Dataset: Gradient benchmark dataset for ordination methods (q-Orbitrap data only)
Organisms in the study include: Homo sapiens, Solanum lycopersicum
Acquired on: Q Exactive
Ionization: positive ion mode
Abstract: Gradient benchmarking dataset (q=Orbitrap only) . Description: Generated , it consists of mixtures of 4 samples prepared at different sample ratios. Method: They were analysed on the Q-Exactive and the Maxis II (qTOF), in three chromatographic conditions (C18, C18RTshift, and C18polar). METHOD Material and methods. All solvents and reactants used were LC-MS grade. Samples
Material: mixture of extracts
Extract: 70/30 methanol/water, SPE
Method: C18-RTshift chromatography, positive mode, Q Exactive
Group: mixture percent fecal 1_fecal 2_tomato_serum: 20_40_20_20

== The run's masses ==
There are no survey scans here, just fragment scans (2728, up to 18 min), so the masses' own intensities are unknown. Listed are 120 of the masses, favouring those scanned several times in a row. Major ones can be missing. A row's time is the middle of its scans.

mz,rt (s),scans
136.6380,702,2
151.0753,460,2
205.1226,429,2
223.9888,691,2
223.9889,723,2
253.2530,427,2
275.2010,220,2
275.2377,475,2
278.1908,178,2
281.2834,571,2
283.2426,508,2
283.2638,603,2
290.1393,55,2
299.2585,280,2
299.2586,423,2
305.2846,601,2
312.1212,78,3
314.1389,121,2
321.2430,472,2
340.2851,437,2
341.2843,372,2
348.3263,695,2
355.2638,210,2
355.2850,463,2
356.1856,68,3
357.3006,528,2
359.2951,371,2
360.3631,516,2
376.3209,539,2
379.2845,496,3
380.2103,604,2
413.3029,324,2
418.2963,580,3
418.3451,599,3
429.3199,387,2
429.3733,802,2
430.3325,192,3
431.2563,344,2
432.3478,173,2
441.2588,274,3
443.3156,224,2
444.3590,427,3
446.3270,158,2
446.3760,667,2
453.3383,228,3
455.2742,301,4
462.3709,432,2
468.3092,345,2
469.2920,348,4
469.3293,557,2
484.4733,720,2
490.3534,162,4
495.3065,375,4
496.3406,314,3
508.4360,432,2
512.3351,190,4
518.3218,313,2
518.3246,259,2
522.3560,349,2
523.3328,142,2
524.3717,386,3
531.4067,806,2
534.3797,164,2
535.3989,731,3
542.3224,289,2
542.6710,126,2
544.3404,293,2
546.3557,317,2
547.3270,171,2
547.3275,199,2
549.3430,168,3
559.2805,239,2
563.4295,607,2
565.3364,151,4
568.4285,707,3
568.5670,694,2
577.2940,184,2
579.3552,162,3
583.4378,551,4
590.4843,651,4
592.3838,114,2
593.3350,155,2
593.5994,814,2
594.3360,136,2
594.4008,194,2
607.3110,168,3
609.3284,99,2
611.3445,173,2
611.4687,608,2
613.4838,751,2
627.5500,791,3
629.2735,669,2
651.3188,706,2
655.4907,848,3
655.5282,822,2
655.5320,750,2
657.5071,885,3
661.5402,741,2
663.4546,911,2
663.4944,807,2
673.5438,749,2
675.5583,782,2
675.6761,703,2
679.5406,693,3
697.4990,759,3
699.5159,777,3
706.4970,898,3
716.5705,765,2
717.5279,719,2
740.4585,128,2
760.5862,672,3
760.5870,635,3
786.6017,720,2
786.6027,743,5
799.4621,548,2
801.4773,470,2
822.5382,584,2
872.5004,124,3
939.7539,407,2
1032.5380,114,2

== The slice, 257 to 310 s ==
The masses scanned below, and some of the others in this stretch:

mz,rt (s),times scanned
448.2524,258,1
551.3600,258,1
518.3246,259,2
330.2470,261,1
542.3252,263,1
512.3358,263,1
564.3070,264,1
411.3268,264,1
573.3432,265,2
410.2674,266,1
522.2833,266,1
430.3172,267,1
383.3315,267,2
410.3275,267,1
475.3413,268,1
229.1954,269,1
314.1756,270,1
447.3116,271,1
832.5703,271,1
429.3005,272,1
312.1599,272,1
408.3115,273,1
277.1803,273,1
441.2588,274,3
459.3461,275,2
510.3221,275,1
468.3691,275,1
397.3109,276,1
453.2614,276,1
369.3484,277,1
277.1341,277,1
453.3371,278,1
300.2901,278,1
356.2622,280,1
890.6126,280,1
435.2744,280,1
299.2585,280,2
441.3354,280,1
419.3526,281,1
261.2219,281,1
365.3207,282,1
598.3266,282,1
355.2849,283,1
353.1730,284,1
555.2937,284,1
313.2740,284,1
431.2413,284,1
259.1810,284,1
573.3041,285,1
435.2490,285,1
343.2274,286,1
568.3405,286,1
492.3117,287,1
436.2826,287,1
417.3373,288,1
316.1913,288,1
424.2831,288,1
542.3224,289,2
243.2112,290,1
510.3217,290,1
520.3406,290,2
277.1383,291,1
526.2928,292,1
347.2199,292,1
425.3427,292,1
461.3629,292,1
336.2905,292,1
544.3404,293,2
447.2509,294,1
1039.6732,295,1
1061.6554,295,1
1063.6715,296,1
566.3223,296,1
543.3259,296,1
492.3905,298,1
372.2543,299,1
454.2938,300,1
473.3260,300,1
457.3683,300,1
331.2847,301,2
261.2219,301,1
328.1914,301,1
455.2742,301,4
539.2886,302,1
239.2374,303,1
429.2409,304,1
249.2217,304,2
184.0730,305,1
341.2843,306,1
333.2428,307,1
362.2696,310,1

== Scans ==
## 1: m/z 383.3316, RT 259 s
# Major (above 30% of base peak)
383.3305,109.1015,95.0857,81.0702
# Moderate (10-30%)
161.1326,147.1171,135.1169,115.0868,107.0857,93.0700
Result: Low-mass fragments fit 161.1326 C12H17+, 147.1171 C11H15+, 115.0868 C5H11N2O+, 109.1015 C8H13+, 107.0857 C8H11+, 95.0857 C7H11+, 93.0700 C7H9+, 81.0702 C6H9+. No confident formula. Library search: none.

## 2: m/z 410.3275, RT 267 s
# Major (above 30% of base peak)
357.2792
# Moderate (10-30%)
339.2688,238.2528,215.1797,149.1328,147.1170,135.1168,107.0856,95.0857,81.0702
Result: Likely Deoxycholic acid, CC(CCC(=O)O)C1CCC2C3CCC4CC(O)CCC4(C)C3CC(O)C12C or a close isomer (C24H40O4, [M+NH4]+).
Chance of each structure for C24H40O4 [M+NH4]+: 20% Deoxycholic acid, CC(CCC(=O)O)C1CCC2C3CCC4CC(O)CCC4(C)C3CC(O)C12C | 8% Hyodeoxycholic acid, CC(CCC(=O)O)C1CCC2C3CC(O)C4CC(O)CCC4(C)C3CCC12C | 8% ChenoDeoxyCholic acid, CC(CCC(=O)O)C1CCC2C3C(O)CC4CC(O)CCC4(C)C3CCC12C | 4% CC(CCC(=O)O)C1CCC2C3CCC4CC(O)CCC4(C)C3C(O)CC12C | 4% 11beta,12beta-Dihydroxy-5beta-cholan-24-oic Acid, CC(CCC(=O)O)C1CCC2C3CCC4CCCCC4(C)C3C(O)C(O)C12C | 56% not listed
Fragment ions: 357.2792 C24H37O2+ (2 H2O + NH3 lost) | 339.2688 C24H35O+ | 238.2528 C16H32N+ (C8H12O4 lost) | 215.1797 C16H23+ | 149.1328 C11H17+ | 147.1170 C11H15+ | 107.0856 C8H11+ | 95.0857 C7H11+ | 81.0702 C6H9+

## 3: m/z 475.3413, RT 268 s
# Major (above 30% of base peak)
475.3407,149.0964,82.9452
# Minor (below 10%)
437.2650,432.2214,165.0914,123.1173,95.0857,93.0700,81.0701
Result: Low-mass fragments fit 165.0914 C10H13O2+, 149.0964 C10H13O+, 123.1173 C9H15+, 95.0857 C7H11+, 93.0700 C7H9+, 81.0701 C6H9+. No confident formula. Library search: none.

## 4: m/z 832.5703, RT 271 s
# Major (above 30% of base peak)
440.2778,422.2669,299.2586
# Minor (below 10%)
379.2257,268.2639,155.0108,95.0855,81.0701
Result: Low-mass fragments fit 95.0855 C7H11+, 81.0701 C6H9+. No confident formula. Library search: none.

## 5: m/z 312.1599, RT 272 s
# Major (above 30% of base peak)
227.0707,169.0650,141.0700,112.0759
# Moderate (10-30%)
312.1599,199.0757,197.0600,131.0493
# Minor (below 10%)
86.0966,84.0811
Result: Tentatively Piperettine, O=C(C=CC=CC=Cc1ccc2c(c1)OCO2)N1CCCCC1 or a related isomer (C19H21NO3, [M+H]+).
Chance of each structure for C19H21NO3 [M+H]+: 41% Piperettine, O=C(C=CC=CC=Cc1ccc2c(c1)OCO2)N1CCCCC1 | 59% not listed
Fragment ions: 312.1599 precursor | 227.0707 C14H11O3+ (C5H11N lost) | 199.0757 C13H11O2+ (C6H11NO lost) | 197.0600 C13H9O2+ (C6H13NO lost) | 169.0650 C12H9O+ (C7H13NO2 lost) | 141.0700 C11H9+ (C8H13NO3 lost) | 131.0493 C9H7O+ (C10H15NO2 lost) | 112.0759 C6H10NO+ | 86.0966 C5H12N+ | 84.0811 C5H10N+

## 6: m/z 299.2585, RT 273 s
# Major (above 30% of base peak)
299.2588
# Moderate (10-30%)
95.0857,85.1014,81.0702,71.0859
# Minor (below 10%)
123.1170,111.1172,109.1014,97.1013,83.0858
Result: The ion is C18H35O3+.
Fragment ions: 299.2588 precursor | 123.1170 C9H15+ (C9H20O3 lost) | 111.1172 C8H15+ (C10H20O3 lost) | 109.1014 C8H13+ (C10H22O3 lost) | 97.1013 C7H13+ | 95.0857 C7H11+ | 85.1014 C6H13+ | 83.0858 C6H11+ | 81.0702 C6H9+ | 71.0859 C5H11+

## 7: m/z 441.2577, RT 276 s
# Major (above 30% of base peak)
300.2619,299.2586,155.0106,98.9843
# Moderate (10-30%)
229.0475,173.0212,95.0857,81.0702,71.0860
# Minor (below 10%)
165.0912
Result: Low-mass fragments fit 95.0857 C7H11+, 81.0702 C6H9+, 71.0860 C5H11+. No confident formula. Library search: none.

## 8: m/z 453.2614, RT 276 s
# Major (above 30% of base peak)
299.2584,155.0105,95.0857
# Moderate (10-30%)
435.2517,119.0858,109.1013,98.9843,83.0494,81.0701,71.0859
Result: Ion formula probably C21H42O8P+.
Fragment ions: 435.2517 C21H40O7P+ (H2O lost) | 299.2584 C18H35O3+ (C3H7O5P lost) | 155.0105 C3H8O5P+ | 119.0858 C9H11+ | 109.1013 C8H13+ | 98.9843 H4O4P+ | 95.0857 C7H11+ | 83.0494 C5H7O+ | 81.0701 C6H9+ | 71.0859 C5H11+

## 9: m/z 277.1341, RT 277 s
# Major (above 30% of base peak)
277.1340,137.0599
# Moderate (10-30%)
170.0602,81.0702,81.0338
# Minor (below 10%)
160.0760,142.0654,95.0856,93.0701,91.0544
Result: The ion is C18H17N2O+. This scan alone may not settle the call.
Fragment ions: 277.1340 precursor | 170.0602 C11H8NO+ (C7H9N lost) | 160.0760 C10H10NO+ (C8H7N lost) | 142.0654 C10H8N+ (C8H9NO lost) | 95.0856 C7H11+ (C11H6N2O lost) | 93.0701 C7H9+ (C11H8N2O lost) | 91.0544 C7H7+ (C11H10N2O lost) | 81.0702 C6H9+ (C12H8N2O lost) | 81.0338 C5H5O+ (C13H12N2 lost)

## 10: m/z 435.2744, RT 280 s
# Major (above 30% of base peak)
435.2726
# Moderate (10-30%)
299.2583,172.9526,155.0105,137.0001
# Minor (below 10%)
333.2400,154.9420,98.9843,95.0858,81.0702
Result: Low-mass fragments fit 95.0858 C7H11+, 81.0702 C6H9+. No confident formula. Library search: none.

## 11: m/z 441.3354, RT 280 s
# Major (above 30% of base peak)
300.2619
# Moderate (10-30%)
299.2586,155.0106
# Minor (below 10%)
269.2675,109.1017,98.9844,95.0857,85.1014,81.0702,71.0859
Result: Ion formula probably C29H45O3+. This scan alone may not settle the call. Much of the strong signal is not assigned to this ion.

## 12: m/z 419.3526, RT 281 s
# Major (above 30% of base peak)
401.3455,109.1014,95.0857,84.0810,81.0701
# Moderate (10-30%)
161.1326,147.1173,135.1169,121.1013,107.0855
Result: Low-mass fragments fit 161.1326 C12H17+, 147.1173 C11H15+, 109.1014 C8H13+, 107.0855 C8H11+, 95.0857 C7H11+, 84.0810 C5H10N+, 81.0701 C6H9+. No confident formula. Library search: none.

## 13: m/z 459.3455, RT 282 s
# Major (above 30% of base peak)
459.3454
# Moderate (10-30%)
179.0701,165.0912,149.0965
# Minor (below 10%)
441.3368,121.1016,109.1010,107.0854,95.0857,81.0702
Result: The ion is C29H47O4+. This scan alone may not settle the call.
Fragment ions: 459.3454 precursor | 441.3368 C29H45O3+ (H2O lost) | 179.0701 C10H11O3+ | 165.0912 C10H13O2+ | 149.0965 C10H13O+ | 109.1010 C8H13+ | 107.0854 C8H11+ | 95.0857 C7H11+ | 81.0702 C6H9+

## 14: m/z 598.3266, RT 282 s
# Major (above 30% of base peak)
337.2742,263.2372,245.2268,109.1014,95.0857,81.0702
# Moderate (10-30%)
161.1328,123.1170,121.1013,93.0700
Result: Tentatively the lipid SQMG 18:2 (C27H48O11S, [M+NH4]+).
Fragment ions: 337.2742 C21H37O3+ | 263.2372 C18H31O+ | 245.2268 C18H29+ | 161.1328 C12H17+ | 123.1170 C9H15+ | 109.1014 C8H13+ | 95.0857 C7H11+ | 93.0700 C7H9+ | 81.0702 C6H9+

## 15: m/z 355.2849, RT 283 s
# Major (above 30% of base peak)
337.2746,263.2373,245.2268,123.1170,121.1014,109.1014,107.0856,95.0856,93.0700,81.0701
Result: Likely formula C21H38O4 ([M+H]+, ion C21H39O4+).
Fragment ions: 337.2746 C21H37O3+ (H2O lost) | 263.2373 C18H31O+ (C3H8O3 lost) | 245.2268 C18H29+ | 123.1170 C9H15+ | 109.1014 C8H13+ | 107.0856 C8H11+ | 95.0856 C7H11+ | 93.0700 C7H9+ | 81.0701 C6H9+

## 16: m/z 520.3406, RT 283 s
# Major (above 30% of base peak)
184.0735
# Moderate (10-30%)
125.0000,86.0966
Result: Lipid: LPC 18:2 (C26H50NO7P, [M+H]+).
Fragment ions: 184.0735 C5H15NO4P+ | 125.0000 C2H6O4P+ | 86.0966 C5H12N+

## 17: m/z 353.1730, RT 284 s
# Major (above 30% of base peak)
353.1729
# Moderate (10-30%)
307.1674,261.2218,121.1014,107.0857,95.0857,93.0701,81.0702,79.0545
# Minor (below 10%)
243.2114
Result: Likely formula C20H26O4 ([M+Na]+, ion C20H26NaO4+).
Chance of each structure for C20H26O4 [M+Na]+: 13% Carnosol, CC(C)c1cc2c(c(O)c1O)C13CCCC(C)(C)C1CC2OC3=O | 87% not listed
Fragment ions: 353.1729 precursor | 307.1674 C19H24NaO2+ (CH2O2 lost) | 107.0857 C8H11+ | 95.0857 C7H11+ | 93.0701 C7H9+ | 81.0702 C6H9+ | 79.0545 C6H7+

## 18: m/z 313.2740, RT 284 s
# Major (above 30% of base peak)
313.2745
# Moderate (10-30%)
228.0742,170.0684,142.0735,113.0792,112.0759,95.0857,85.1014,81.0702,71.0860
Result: Low-mass fragments fit 112.0759 C6H10NO+, 95.0857 C7H11+, 85.1014 C6H13+, 81.0702 C6H9+, 71.0860 C5H11+. No confident formula. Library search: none.

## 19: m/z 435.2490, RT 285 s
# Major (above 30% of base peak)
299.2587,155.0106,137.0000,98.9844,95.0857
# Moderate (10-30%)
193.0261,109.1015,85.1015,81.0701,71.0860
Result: Low-mass fragments fit 109.1015 C8H13+, 95.0857 C7H11+, 85.1015 C6H13+, 81.0701 C6H9+, 71.0860 C5H11+. Candidate ion formulas, none certain: C19H41NaO7P+, score 0.11. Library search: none.

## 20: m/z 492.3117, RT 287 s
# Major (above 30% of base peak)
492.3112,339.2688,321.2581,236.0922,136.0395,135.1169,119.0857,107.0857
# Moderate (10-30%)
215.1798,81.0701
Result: Likely formula C31H45NO6 ([M+H-2H2O]+, ion C31H42NO4+).
Chance of each structure for C31H45NO6 [M+H-2H2O]+: 12% CC(CCC(=O)Nc1ccc(O)c(C(=O)O)c1)C1CCC2C3CCC4CC(O)CCC4(C)C3CC(O)C12C (in silico) | 5% CC(CCC(=O)Nc1ccc(O)c(C(=O)O)c1)C1CCC2C3C(O)CC4CC(O)CCC4(C)C3CCC12C | 83% not listed
Fragment ions: 492.3112 precursor | 339.2688 C24H35O+ (C7H7NO3 lost) | 321.2581 C24H33+ (C7H9NO4 lost) | 236.0922 C12H14NO4+ | 215.1798 C16H23+ | 136.0395 C7H6NO2+ | 119.0857 C9H11+ | 107.0857 C8H11+ | 81.0701 C6H9+

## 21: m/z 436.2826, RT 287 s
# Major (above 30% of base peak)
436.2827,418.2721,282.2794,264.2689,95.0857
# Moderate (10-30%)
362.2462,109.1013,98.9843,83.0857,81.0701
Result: Probably LPE O-16:2, C21H42NO6P, as [M+H]+.
Fragment ions: 436.2827 precursor | 418.2721 C21H41NO5P+ (H2O lost) | 362.2462 C18H37NO4P+ (C3H6O2 lost) | 282.2794 C18H36NO+ (C3H7O5P lost) | 264.2689 C18H34N+ (C3H9O6P lost) | 109.1013 C8H13+ | 98.9843 H4O4P+ | 95.0857 C7H11+ | 83.0857 C6H11+ | 81.0701 C6H9+

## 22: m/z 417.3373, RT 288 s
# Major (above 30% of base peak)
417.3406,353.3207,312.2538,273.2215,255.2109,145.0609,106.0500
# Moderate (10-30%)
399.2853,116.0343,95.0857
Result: The ion is C27H45O3+. This scan alone may not settle the call.
Fragment ions: 417.3406 precursor | 353.3207 C26H41+ (CH2O2 + H2O lost) | 273.2215 C19H29O+ (C8H16O2 lost) | 255.2109 C19H27+ (C8H18O3 lost) | 95.0857 C7H11+

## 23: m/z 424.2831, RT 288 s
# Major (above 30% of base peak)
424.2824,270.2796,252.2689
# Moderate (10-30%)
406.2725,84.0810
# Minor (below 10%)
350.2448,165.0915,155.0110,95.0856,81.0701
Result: Tentatively the lipid LPE O-15:1 (C20H42NO6P, [M+H]+).
Fragment ions: 424.2824 precursor | 406.2725 C20H41NO5P+ (H2O lost) | 350.2448 C17H37NO4P+ (C3H6O2 lost) | 270.2796 C17H36NO+ (C3H7O5P lost) | 252.2689 C17H34N+ (C3H9O6P lost) | 165.0915 C10H13O2+ | 155.0110 C3H8O5P+ | 95.0856 C7H11+ | 84.0810 C5H10N+ | 81.0701 C6H9+

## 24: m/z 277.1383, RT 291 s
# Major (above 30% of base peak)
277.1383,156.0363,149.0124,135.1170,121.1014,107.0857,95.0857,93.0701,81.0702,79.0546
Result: Low-mass fragments fit 107.0857 C8H11+, 95.0857 C7H11+, 93.0701 C7H9+, 81.0702 C6H9+, 79.0546 C6H7+. No confident formula. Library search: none.

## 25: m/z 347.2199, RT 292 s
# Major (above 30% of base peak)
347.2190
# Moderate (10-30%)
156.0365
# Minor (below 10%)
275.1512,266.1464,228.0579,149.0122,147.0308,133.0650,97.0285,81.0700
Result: The ion is C19H32NaO4+. This ion alone may not settle the call.

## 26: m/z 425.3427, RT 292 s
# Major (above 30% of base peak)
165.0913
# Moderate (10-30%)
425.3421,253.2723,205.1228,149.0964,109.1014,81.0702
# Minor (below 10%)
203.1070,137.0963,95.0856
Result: Tentatively alpha-Tocotrienol, CC(C)=CCCC(C)=CCCC(C)=CCCC1(C)CCc2c(C)c(O)c(C)c(C)c2O1 or a related isomer (C29H44O2, [M+H]+).
Chance of each structure: 25% alpha-Tocotrienol, CC(C)=CCCC(C)=CCCC(C)=CCCC1(C)CCc2c(C)c(O)c(C)c(C)c2O1 as [M+H]+ | 8% CC(C)=CCCC(C)=CCCC(C)=CCCC(C)(O)CCc1c(C)c(O)c(C)c(C)c1O as [M+H-H2O]+ | 7% CC(C)=CCCC(C)=CCCC(C)=CCCC(C)(O)CCc1c(C)c(C)c(O)c(O)c1C as [M+H-H2O]+ | 5% CC(C)=CCCC(C)=CCCC(C)=CCCC(C)(O)CCc1c(C)c(C)c(C)c(O)c1O as [M+H-H2O]+ | 5% C=CC(=C(C)CCC=C(C)CCCC(C)C)C1(C)CCc2c(C)c(O)c(C)c(C)c2O1 as [M+H]+ | 50% not listed
Fragment ions: 425.3421 precursor | 205.1228 C13H17O2+ | 203.1070 C13H15O2+ | 165.0913 C10H13O2+ | 149.0964 C10H13O+ | 137.0963 C9H13O+ | 109.1014 C8H13+ | 95.0856 C7H11+ | 81.0702 C6H9+

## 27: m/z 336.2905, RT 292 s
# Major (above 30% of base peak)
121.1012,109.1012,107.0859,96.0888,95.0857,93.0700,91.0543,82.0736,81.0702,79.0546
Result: Ion formula probably C21H38NO2+.
Fragment ions: 109.1012 C8H13+ | 107.0859 C8H11+ | 95.0857 C7H11+ | 93.0700 C7H9+ | 91.0543 C7H7+ | 81.0702 C6H9+ | 79.0546 C6H7+

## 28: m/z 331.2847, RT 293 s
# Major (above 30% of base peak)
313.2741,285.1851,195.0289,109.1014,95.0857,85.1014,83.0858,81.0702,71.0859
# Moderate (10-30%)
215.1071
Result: Level 3: C19H38O4 | [M+H]+ | MG 16:0 or isomer. The spectrum does not separate it from Ceratodictyol.
Fragment ions: 313.2741 C19H37O3+ (H2O lost) | 109.1014 C8H13+ | 95.0857 C7H11+ | 85.1014 C6H13+ | 83.0858 C6H11+ | 81.0702 C6H9+

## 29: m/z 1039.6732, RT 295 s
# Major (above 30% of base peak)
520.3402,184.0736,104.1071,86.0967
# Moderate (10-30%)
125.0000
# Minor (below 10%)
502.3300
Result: Appears at about the same time as scan 16, and the two masses fit one molecule, C26H50NO7P, as [M+H]+ there and [2M+H]+ here. The ion is then C52H101N2O14P2+.
Fragment ions: 502.3300 C26H49NO6P+ | 184.0736 C5H15NO4P+ | 125.0000 C2H6O4P+ | 104.1071 C5H14NO+ | 86.0967 C5H12N+

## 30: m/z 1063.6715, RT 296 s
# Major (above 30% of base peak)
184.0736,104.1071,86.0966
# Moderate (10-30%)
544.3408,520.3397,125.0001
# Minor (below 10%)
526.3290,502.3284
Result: Low-mass fragments fit 104.1071 C5H14NO+, 86.0966 C5H12N+. No confident formula. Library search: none.

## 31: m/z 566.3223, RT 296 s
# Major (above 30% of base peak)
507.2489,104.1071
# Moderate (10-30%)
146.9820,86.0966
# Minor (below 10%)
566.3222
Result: Probably LPC 20:4, C28H50NO7P, as [M+Na]+.
Fragment ions: 566.3222 precursor | 507.2489 C25H41NaO7P+ (C3H9N lost) | 146.9820 C2H5NaO4P+ | 104.1071 C5H14NO+ | 86.0966 C5H12N+

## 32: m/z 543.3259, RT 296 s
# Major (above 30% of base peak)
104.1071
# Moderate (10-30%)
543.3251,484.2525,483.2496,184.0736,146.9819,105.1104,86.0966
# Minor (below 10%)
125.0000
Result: Probably LPC 18:2, C26H50NO7P, as [M+Na]+. What was isolated is the M+1 isotope of that ion.

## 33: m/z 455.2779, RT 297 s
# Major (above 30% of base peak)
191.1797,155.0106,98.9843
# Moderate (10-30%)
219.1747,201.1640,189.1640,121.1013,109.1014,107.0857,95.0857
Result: Tentatively the lipid LPG O-15:1 (C21H43O8P, [M+H]+).
Fragment ions: 219.1747 C15H23O+ | 201.1640 C15H21+ | 191.1797 C14H23+ | 189.1640 C14H21+ | 155.0106 C3H8O5P+ | 109.1014 C8H13+ | 107.0857 C8H11+ | 98.9843 H4O4P+ | 95.0857 C7H11+

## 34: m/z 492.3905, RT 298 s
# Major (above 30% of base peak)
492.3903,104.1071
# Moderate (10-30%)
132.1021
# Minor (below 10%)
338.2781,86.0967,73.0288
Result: Low-mass fragments fit 132.1021 C6H14NO2+, 104.1071 C5H14NO+. Candidate ion formulas, none certain: C26H54NO7+, score 0.89. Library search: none.

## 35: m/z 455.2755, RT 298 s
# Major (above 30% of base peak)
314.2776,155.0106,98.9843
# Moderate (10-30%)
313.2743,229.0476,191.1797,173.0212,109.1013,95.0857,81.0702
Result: Tentatively the lipid LPG O-15:1 (C21H43O8P, [M+H]+). This scan alone may not settle the call.
Fragment ions: 313.2743 C19H37O3+ (C2H7O5P lost) | 229.0476 C6H14O7P+ | 191.1797 C14H23+ | 173.0212 C3H10O6P+ | 155.0106 C3H8O5P+ | 109.1013 C8H13+ | 98.9843 H4O4P+ | 95.0857 C7H11+ | 81.0702 C6H9+

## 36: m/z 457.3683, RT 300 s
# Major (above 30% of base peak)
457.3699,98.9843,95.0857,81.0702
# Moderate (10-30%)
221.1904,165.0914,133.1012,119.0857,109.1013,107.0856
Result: Likely formula C30H48O3 ([M+H]+, ion C30H49O3+).
Fragment ions: 457.3699 precursor | 221.1904 C15H25O+ | 165.0914 C10H13O2+ | 119.0857 C9H11+ | 109.1013 C8H13+ | 107.0856 C8H11+ | 95.0857 C7H11+ | 81.0702 C6H9+

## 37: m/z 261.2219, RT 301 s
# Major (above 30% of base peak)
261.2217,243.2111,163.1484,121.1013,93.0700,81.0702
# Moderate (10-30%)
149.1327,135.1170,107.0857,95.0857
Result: Tentatively the lipid FA 18:3 (C18H30O2, [M+H-H2O]+).
Fragment ions: 261.2217 precursor | 243.2111 C18H27+ (H2O lost) | 163.1484 C12H19+ (C6H10O lost) | 149.1327 C11H17+ (C7H12O lost) | 107.0857 C8H11+ (C10H18O lost) | 95.0857 C7H11+ (C11H18O lost) | 93.0700 C7H9+ (C11H20O lost) | 81.0702 C6H9+ (C12H20O lost)

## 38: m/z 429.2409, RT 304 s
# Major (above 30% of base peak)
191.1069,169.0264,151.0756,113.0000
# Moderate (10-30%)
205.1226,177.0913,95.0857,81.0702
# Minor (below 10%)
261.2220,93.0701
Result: Candidate ion formulas, none certain: C22H38O6P+, score 0.68; C27H34NaO3+, score 0.08. Top candidate: [M+H]+ of C22H37O6P. If C22H38O6P+: assigned product ions: 261.2220 C18H29O+, 205.1226 C13H17O2+, 191.1069 C12H15O2+, 177.0913 C11H13O2+, 169.0264 C4H10O5P+, 151.0756 C9H11O2+, 113.0000 CH6O4P+, 95.0857 C7H11+, 93.0701 C7H9+, 81.0702 C6H9+. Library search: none.

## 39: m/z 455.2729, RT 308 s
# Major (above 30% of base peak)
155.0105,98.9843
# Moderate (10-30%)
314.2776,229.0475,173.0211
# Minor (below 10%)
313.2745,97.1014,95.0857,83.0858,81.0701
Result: Low-mass fragments fit 97.1014 C7H13+, 95.0857 C7H11+, 83.0858 C6H11+, 81.0701 C6H9+. No confident formula. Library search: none.

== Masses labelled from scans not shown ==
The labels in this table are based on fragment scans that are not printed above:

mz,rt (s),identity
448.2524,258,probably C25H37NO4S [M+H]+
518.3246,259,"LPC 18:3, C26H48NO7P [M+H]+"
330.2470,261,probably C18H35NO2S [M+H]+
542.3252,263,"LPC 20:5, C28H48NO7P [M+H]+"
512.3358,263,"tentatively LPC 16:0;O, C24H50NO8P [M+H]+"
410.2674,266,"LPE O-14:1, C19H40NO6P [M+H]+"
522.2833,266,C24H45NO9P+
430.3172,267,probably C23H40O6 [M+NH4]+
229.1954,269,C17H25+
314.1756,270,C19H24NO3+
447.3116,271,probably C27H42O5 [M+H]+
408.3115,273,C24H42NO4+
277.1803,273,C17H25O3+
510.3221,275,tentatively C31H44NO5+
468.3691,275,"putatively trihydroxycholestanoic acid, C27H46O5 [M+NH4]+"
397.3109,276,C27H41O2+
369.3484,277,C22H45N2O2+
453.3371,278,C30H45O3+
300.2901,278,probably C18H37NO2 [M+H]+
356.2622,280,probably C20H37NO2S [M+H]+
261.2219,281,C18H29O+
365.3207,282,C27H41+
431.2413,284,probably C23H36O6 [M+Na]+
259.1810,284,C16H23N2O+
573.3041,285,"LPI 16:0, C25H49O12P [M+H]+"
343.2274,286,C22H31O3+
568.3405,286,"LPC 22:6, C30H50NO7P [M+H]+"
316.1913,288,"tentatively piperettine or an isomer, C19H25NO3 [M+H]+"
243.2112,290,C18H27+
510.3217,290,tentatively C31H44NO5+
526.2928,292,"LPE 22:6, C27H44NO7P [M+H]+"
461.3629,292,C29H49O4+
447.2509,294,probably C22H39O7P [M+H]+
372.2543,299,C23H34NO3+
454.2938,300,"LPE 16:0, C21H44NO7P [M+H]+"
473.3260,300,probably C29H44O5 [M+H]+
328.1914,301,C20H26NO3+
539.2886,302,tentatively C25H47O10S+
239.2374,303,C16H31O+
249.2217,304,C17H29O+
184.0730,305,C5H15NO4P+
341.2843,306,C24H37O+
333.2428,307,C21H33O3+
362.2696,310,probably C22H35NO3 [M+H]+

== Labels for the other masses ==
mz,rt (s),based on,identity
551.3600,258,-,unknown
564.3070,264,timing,probably [M+Na]+ of the molecule that gives 542.3252 (LPC 20:5)
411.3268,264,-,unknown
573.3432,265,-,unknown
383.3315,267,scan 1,unknown
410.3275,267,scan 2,"likely Deoxycholic acid or an isomer, C24H40O4 [M+NH4]+"
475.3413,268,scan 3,unknown
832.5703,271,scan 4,unknown
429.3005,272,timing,probably [M+H-H2O]+ of the molecule that gives 447.3116 (C27H42O5)
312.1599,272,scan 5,"tentatively Piperettine or an isomer, C19H21NO3 [M+H]+"
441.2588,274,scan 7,unknown
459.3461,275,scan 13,probably C29H47O4+
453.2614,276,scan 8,tentatively C21H42O8P+
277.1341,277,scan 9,probably C18H17N2O+
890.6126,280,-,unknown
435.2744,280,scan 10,unknown
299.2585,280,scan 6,C18H35O3+
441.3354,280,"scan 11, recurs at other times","tentatively C29H45O3+ (the spectrum may be mixed) (perhaps background, or a peak's tail)"
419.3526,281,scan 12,unknown
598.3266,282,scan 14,"tentatively SQMG 18:2, C27H48O11S [M+NH4]+"
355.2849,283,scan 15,probably C21H38O4 [M+H]+
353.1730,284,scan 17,probably C20H26O4 [M+Na]+
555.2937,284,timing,probably [M+H-H2O]+ of the molecule that gives 573.3041 (LPI 16:0)
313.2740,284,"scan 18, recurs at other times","unknown (perhaps background, or a peak's tail)"
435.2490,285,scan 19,unknown
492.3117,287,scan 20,probably C31H45NO6 [M+H-2H2O]+
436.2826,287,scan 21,"likely LPE O-16:2, C21H42NO6P [M+H]+"
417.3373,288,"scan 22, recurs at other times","probably C27H45O3+ (perhaps background, or a peak's tail)"
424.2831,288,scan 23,"tentatively LPE O-15:1, C20H42NO6P [M+H]+"
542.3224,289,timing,probably [M+Na]+ of the molecule that gives 520.3406 (LPC 18:2)
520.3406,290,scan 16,"LPC 18:2, C26H50NO7P [M+H]+"
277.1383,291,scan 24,unknown
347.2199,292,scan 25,probably C19H32NaO4+
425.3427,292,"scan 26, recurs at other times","tentatively alpha-Tocotrienol or an isomer, C29H44O2 [M+H]+ (perhaps background, or a peak's tail)"
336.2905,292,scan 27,tentatively C21H38NO2+
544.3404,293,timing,probably [M+H]+ of the molecule that gives 566.3223 (likely LPC 20:4)
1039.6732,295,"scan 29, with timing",probably [2M+H]+ of the molecule that gives 520.3406 (LPC 18:2)
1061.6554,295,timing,probably [2M+Na]+ of the molecule that gives 520.3406 (LPC 18:2)
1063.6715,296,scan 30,unknown
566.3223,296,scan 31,"likely LPC 20:4, C28H50NO7P [M+Na]+"
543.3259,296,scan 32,perhaps an isotope peak of C26H50NNaO7P+
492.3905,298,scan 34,unknown
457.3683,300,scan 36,probably C30H48O3 [M+H]+
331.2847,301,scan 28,"tentatively MG 16:0 or an isomer, C19H38O4 [M+H]+"
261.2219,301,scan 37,"tentatively FA 18:3, C18H30O2 [M+H-H2O]+"
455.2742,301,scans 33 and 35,"tentatively LPG O-15:1, C21H43O8P [M+H]+"
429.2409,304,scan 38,unknown

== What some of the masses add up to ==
- At 263 s, 2 masses probably come from one molecule, LPC 20:5 (C28H48NO7P): 542.3252 [M+H]+ and 564.3070 [M+Na]+.
- At 271 s, 2 masses probably come from one molecule, C27H42O5: 447.3116 [M+H]+ and 429.3005 [M+H-H2O]+.
- At 285 s, 2 masses probably come from one molecule, LPI 16:0 (C25H49O12P): 573.3041 [M+H]+ and 555.2937 [M+H-H2O]+.
- At 290 s, 4 masses probably come from one molecule, LPC 18:2 (C26H50NO7P): 520.3406 [M+H]+, 542.3224 [M+Na]+, 1039.6732 [2M+H]+ and 1061.6554 [2M+Na]+.
- At 296 s, 2 masses probably come from one molecule, likely LPC 20:4 (C28H50NO7P): 566.3223 [M+Na]+ and 544.3404 [M+H]+.